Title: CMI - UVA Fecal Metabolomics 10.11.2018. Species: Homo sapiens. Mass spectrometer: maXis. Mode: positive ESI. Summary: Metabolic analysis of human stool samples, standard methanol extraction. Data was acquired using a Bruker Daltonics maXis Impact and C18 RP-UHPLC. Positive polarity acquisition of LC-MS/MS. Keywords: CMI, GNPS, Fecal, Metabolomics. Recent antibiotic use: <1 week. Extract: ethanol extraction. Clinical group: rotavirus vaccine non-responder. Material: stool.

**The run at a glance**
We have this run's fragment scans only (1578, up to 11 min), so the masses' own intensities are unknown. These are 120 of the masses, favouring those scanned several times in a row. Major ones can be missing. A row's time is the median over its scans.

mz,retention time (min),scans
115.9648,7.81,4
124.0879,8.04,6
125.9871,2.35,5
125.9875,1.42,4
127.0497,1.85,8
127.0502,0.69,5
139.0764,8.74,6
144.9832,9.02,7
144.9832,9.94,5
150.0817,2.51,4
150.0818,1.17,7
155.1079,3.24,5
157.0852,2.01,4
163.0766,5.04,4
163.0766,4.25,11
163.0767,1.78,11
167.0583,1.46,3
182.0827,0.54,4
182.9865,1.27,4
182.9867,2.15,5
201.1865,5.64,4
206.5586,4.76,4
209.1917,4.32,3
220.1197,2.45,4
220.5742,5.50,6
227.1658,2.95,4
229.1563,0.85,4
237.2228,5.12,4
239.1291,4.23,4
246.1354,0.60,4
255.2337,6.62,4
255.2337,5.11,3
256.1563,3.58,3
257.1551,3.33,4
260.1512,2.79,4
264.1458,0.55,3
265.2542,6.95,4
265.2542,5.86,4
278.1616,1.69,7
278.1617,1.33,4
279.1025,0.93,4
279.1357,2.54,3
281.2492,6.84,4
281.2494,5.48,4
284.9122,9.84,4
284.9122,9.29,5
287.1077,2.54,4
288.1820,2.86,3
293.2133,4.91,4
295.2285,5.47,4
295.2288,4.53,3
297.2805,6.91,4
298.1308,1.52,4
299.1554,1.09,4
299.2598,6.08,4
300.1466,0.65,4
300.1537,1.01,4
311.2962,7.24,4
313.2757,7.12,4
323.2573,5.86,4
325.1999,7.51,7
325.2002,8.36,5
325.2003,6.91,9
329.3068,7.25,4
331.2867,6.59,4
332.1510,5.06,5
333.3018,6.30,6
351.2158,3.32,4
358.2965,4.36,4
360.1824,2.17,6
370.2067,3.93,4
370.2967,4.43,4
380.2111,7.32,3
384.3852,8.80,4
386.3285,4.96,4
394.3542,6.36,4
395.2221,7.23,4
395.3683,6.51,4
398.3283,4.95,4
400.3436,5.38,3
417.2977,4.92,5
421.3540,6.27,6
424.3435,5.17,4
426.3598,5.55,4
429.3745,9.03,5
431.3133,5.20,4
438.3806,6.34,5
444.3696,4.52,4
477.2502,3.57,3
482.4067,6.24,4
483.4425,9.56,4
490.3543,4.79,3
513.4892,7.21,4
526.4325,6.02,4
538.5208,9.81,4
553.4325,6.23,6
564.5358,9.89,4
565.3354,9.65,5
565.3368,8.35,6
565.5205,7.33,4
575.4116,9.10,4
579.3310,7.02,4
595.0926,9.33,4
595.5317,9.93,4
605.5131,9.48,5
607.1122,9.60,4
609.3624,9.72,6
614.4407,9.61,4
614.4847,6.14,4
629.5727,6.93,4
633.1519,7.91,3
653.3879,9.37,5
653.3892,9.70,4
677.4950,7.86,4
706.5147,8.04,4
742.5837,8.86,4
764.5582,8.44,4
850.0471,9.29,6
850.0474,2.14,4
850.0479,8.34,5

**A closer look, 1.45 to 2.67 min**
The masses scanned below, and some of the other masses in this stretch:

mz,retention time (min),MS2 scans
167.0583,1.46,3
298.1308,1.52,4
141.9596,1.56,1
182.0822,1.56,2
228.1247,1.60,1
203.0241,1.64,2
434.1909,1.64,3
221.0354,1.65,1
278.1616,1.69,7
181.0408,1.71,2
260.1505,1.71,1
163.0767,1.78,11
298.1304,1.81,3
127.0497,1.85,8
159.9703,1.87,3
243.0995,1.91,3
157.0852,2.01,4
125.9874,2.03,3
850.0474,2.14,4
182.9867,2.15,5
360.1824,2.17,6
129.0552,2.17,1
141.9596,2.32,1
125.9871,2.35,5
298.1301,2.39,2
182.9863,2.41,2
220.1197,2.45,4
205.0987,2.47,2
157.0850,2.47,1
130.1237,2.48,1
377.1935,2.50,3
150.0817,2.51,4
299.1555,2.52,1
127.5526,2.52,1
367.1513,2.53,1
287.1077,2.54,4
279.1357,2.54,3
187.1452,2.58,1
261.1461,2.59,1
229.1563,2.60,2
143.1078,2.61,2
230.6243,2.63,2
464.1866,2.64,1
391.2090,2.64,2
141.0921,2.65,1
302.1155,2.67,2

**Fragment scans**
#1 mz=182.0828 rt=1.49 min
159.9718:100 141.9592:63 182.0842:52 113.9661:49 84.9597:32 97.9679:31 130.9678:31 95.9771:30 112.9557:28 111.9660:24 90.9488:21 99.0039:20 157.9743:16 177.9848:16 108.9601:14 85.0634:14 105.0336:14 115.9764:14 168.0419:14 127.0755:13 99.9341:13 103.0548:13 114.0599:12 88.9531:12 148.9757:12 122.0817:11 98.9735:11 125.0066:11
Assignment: Fragments with one fitting formula: 103.0548 C8H7+.

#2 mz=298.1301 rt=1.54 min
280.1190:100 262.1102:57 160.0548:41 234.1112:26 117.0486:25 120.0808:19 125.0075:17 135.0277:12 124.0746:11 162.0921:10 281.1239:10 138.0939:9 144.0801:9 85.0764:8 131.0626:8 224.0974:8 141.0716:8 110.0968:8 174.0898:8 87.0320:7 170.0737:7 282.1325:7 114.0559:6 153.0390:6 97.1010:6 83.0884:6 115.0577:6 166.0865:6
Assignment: Ion formula probably C14H20NO6+. Estimated probability 0.79.
Annotated peaks: 280.1190 C14H18NO5+; 262.1102 C14H16NO4+; 166.0865 C9H12NO2+; 162.0921 C10H12NO+; 141.0716 C11H9+; 120.0808 C8H10N+; 114.0559 C5H8NO2+; 110.0968 C7H12N+; 97.1010 C7H13+

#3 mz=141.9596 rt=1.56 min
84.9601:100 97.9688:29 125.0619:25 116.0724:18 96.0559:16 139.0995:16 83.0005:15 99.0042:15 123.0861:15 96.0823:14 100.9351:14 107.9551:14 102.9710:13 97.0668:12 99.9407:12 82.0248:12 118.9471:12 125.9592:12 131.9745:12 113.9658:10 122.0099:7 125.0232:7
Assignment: Losses from the precursor: CO to 113.9658, CO2 to 97.9688.

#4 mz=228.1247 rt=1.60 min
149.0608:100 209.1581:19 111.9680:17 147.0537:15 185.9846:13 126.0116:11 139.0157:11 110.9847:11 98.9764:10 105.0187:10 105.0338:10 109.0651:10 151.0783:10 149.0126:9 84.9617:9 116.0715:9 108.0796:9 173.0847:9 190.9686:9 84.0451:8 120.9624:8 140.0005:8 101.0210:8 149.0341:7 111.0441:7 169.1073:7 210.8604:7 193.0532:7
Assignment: Ion formula probably C11H18NO4+. Estimated probability 0.79.
Annotated peaks: 149.0608 C9H9O2+; 111.0441 C6H7O2+; 109.0651 C7H9O+; 105.0338 C7H5O+; 105.0187 C3H5O4+
Chance of each structure for C11H14O4 [M+NH4]+: 2-(2-Hydroxyethoxy)ethyl benzoate, O=C(OCCOCCO)c1ccccc1: 39%; other: 61%

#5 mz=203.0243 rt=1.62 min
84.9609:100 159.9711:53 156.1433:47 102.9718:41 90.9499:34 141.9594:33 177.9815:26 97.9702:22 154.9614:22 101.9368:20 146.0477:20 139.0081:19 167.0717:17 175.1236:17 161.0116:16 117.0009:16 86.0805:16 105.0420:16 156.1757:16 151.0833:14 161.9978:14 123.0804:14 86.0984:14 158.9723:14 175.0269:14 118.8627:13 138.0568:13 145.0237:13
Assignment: Losses from the precursor: CH2O2 + H2O to 139.0081. Fragments with one fitting formula: 138.0568 C7H8NO2+.

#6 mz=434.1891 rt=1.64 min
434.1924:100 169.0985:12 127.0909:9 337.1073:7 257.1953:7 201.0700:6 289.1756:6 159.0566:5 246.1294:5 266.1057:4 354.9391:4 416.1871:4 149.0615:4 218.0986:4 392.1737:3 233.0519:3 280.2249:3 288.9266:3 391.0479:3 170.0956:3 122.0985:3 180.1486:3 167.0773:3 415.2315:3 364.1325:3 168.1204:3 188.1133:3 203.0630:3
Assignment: Ion formula probably C25H28N3O2S+. This scan alone may not settle the call.

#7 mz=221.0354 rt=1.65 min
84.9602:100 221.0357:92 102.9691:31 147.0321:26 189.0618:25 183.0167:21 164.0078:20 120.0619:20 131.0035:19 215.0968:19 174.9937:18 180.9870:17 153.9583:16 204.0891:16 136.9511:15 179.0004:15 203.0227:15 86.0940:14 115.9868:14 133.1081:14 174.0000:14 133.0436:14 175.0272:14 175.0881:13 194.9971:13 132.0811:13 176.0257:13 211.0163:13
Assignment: Losses from the precursor: C2H6O to 174.9937.

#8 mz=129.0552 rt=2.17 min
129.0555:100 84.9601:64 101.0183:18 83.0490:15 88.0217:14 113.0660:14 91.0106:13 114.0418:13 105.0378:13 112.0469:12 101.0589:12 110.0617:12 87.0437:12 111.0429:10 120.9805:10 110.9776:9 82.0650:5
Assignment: Likely formula C6H8O3 ([M+H]+, ion C6H9O3+).

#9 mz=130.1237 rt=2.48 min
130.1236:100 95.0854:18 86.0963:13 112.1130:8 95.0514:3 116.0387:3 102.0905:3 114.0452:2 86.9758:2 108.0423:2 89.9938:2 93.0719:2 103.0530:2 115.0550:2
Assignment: Likely formula C7H15NO ([M+H]+, ion C7H16NO+). Estimated probability 0.93.
Annotated peaks: 130.1236 C7H16NO+ (precursor); 112.1130 C7H14N+; 95.0854 C7H11+; 86.0963 C5H12N+
Chance of each structure for C7H15NO [M+H]+: 4-amino-2,3-dimethylcyclopentan-1-ol, CC1C(N)CC(O)C1C: 8%; OCCN1CCCCC1: 8%; 4-amino-3,4-dimethylpent-1-en-3-ol, C=CC(C)(O)C(C)(C)N: 4%; other: 80%

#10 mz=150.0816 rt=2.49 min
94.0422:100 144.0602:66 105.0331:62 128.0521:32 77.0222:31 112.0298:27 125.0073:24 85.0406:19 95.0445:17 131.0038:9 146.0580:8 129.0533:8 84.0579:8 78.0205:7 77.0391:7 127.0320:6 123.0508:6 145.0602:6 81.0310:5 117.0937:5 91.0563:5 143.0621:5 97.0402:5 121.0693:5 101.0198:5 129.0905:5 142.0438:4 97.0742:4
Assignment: Fragments with one fitting formula: 85.0406 C3H5N2O+.

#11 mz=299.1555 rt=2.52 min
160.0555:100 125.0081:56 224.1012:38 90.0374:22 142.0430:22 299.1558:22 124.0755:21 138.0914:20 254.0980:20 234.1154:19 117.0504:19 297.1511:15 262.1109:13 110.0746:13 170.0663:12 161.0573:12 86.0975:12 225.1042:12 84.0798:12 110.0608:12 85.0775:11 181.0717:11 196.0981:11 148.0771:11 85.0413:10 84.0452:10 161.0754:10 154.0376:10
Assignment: Losses from the precursor: C2H7N to 254.0980. Fragments with one fitting formula: 86.0975 C5H12N+, 85.0775 C4H9N2+, 85.0413 C3H5N2O+, 84.0452 C4H6NO+.

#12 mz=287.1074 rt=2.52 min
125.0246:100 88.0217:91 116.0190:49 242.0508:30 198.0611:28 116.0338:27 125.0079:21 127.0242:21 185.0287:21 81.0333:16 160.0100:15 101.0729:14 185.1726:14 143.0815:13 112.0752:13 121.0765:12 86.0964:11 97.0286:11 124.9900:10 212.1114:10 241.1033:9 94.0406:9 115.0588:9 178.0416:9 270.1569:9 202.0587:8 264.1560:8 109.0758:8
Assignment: Likely formula C12H18N2O4S ([M+H]+, ion C12H19N2O4S+). Estimated probability 0.80.
Annotated peaks: 242.0508 C10H12NO4S+; 241.1033 C11H17N2O2S+; 212.1114 C11H18NOS+; 185.0287 C8H9O3S+; 143.0815 C6H11N2O2+; 125.0246 C6H5O3+; 121.0765 C7H9N2+; 115.0588 C6H11S+; 109.0758 C6H9N2+; 97.0286 C5H5O2+; 88.0217 C3H6NS+; 86.0964 C5H12N+; 81.0333 C5H5O+

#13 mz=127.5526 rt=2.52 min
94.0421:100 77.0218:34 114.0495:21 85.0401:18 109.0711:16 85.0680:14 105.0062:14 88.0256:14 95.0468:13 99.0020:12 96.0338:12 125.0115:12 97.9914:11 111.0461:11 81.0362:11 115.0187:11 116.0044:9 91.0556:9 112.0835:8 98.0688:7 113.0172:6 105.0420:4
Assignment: No confident match or formula.

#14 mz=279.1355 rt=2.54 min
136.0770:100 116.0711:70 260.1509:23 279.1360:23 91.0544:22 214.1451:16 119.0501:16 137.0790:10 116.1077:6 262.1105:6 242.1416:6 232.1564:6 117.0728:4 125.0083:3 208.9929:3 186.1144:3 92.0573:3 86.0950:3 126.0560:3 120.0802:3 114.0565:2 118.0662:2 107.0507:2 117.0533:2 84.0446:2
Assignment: [M+H]+ of C14H18N2O4. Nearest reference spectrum tyrosyl-proline, C(=O)(O)C1CCCN1C(=O)C(N)Cc1ccc(O)cc1; the fit is partial, so an isomer is as likely. Class: Organic acids and derivatives > Carboxylic acids and derivatives.
Annotated peaks: 279.1360 C14H19N2O4+ (precursor); 262.1105 C14H16NO4+; 136.0770 C8H10NO+; 119.0501 C8H7O+; 116.0711 C5H10NO2+; 114.0565 C5H8NO2+; 91.0544 C7H7+; 84.0446 C4H6NO+

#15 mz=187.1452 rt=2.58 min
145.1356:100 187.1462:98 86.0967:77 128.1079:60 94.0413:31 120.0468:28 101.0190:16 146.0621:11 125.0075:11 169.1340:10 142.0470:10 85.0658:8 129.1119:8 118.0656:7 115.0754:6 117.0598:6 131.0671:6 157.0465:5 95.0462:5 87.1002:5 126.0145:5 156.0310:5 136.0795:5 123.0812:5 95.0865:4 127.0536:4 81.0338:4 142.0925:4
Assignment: Likely formula C9H18N2O2 ([M+H]+, ion C9H19N2O2+). Estimated probability 0.90. Likely class: Carboxylic acids and derivatives.
Annotated peaks: 187.1462 C9H19N2O2+ (precursor); 169.1340 C9H17N2O+; 145.1356 C7H17N2O+; 128.1079 C7H14NO+; 123.0812 C8H11O+; 115.0754 C6H11O2+; 95.0865 C7H11+; 94.0413 C6H6O+•; 86.0967 C5H12N+; 85.0658 C5H9O+
Chance of each structure for C9H18N2O2 [M+H]+: N-(5-acetamidopentyl)acetamide, CC(=O)NCCCCCNC(C)=O: 21%; other: 79%

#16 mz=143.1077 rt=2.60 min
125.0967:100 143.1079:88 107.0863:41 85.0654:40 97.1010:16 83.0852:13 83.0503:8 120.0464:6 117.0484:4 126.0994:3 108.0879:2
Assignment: Likely formula C8H14O2 ([M+H]+, ion C8H15O2+). Estimated probability 0.79.
Annotated peaks: 143.1079 C8H15O2+ (precursor); 125.0967 C8H13O+; 107.0863 C8H11+; 97.1010 C7H13+; 85.0654 C5H9O+; 83.0852 C6H11+; 83.0503 C5H7O+

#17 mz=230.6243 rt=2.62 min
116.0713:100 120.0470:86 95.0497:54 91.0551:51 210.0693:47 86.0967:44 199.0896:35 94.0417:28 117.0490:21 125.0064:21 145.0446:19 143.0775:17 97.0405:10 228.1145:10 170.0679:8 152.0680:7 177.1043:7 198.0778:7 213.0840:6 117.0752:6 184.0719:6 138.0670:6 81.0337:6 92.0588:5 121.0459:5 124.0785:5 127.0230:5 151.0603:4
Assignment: Unknown.

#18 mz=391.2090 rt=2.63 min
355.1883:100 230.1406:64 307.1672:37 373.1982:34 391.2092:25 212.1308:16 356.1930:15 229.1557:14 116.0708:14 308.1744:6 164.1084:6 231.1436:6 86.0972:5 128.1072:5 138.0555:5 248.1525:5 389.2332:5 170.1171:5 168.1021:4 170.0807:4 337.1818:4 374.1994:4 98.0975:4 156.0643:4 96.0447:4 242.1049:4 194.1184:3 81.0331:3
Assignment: Likely formula C17H30N2O8 ([M+H]+, ion C17H31N2O8+). Estimated probability 0.91. Likely class: Carboxylic acids and derivatives.
Annotated peaks: 391.2092 C17H31N2O8+ (precursor); 373.1982 C17H29N2O7+; 355.1883 C17H27N2O6+; 307.1672 C16H23N2O4+; 248.1525 C11H22NO5+; 230.1406 C11H20NO4+; 229.1557 C11H21N2O3+; 212.1308 C11H18NO3+; 168.1021 C9H14NO2+; 164.1084 C10H14NO+; 138.0555 C7H8NO2+; 128.1072 C7H14NO+; 116.0708 C5H10NO2+; 86.0972 C5H12N+
Chance of each structure for C17H30N2O8 [M+H]+: CC(C)CC(NCC(=O)C(O)C(O)C(O)CO)C(=O)N1CCCC1C(=O)O (in silico): 17%; CCC(C)C(NCC(=O)C(O)C(O)C(O)CO)C(=O)N1CCCC1C(=O)O (in silico): 3%; other: 80%

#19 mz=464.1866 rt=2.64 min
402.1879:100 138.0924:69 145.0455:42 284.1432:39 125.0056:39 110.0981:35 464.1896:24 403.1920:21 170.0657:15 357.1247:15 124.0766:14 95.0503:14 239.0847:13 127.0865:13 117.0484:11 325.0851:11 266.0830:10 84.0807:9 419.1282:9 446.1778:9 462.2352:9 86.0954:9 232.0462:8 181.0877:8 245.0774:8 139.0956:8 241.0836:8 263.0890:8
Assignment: Ion formula probably C22H30N3O6S+. Estimated probability 0.63.
Annotated peaks: 464.1896 C22H30N3O6S+ (precursor); 446.1778 C22H28N3O5S+; 419.1282 C20H23N2O6S+; 402.1879 C21H28N3O3S+; 241.0836 C10H13N2O5+; 239.0847 C14H11N2O2+; 181.0877 C10H13O3+; 170.0657 C8H12NOS+; 138.0924 C8H12NO+; 127.0865 C6H11N2O+; 125.0056 C6H5OS+; 124.0766 C7H10NO+; 117.0484 C4H9N2S+; 110.0981 C7H12N+; 95.0503 C6H7O+; 84.0807 C5H10N+

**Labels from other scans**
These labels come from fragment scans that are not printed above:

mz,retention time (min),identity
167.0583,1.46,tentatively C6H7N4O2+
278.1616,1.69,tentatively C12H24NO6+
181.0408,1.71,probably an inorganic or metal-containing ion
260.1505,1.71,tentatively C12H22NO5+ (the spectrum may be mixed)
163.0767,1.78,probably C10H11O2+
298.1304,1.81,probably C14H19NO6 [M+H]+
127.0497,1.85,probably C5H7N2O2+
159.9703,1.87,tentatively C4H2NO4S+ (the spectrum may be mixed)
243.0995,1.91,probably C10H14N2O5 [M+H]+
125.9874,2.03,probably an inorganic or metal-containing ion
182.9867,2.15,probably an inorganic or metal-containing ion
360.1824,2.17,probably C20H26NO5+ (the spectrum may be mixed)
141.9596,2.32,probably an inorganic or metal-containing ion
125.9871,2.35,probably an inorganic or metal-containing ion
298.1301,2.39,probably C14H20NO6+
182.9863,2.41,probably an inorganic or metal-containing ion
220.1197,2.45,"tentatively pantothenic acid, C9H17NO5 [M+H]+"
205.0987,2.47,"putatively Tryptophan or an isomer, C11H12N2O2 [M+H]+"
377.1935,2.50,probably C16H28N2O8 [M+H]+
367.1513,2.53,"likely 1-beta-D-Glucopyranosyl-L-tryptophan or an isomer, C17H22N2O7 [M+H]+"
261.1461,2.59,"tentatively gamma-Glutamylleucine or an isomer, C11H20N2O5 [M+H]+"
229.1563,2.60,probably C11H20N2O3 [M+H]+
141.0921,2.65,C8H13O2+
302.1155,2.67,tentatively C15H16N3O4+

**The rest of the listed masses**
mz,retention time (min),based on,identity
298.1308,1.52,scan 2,tentatively C14H20NO6+
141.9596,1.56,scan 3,no label
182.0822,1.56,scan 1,no label
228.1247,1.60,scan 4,tentatively C11H18NO4+
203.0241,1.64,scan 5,no label
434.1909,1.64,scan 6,tentatively C25H28N3O2S+
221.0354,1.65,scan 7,no label
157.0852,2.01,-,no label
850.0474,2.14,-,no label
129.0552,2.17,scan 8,probably C6H8O3 [M+H]+
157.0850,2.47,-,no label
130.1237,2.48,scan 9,probably C7H15NO [M+H]+
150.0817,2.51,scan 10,no label
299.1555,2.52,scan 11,no label
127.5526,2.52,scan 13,no label
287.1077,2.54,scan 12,probably C12H18N2O4S [M+H]+
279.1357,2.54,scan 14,"tentatively tyrosyl-proline or an isomer, C14H18N2O4 [M+H]+"
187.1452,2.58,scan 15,probably C9H18N2O2 [M+H]+
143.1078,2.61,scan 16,probably C8H14O2 [M+H]+
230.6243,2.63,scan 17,no label
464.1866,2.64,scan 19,tentatively C22H30N3O6S+
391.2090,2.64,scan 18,probably C17H30N2O8 [M+H]+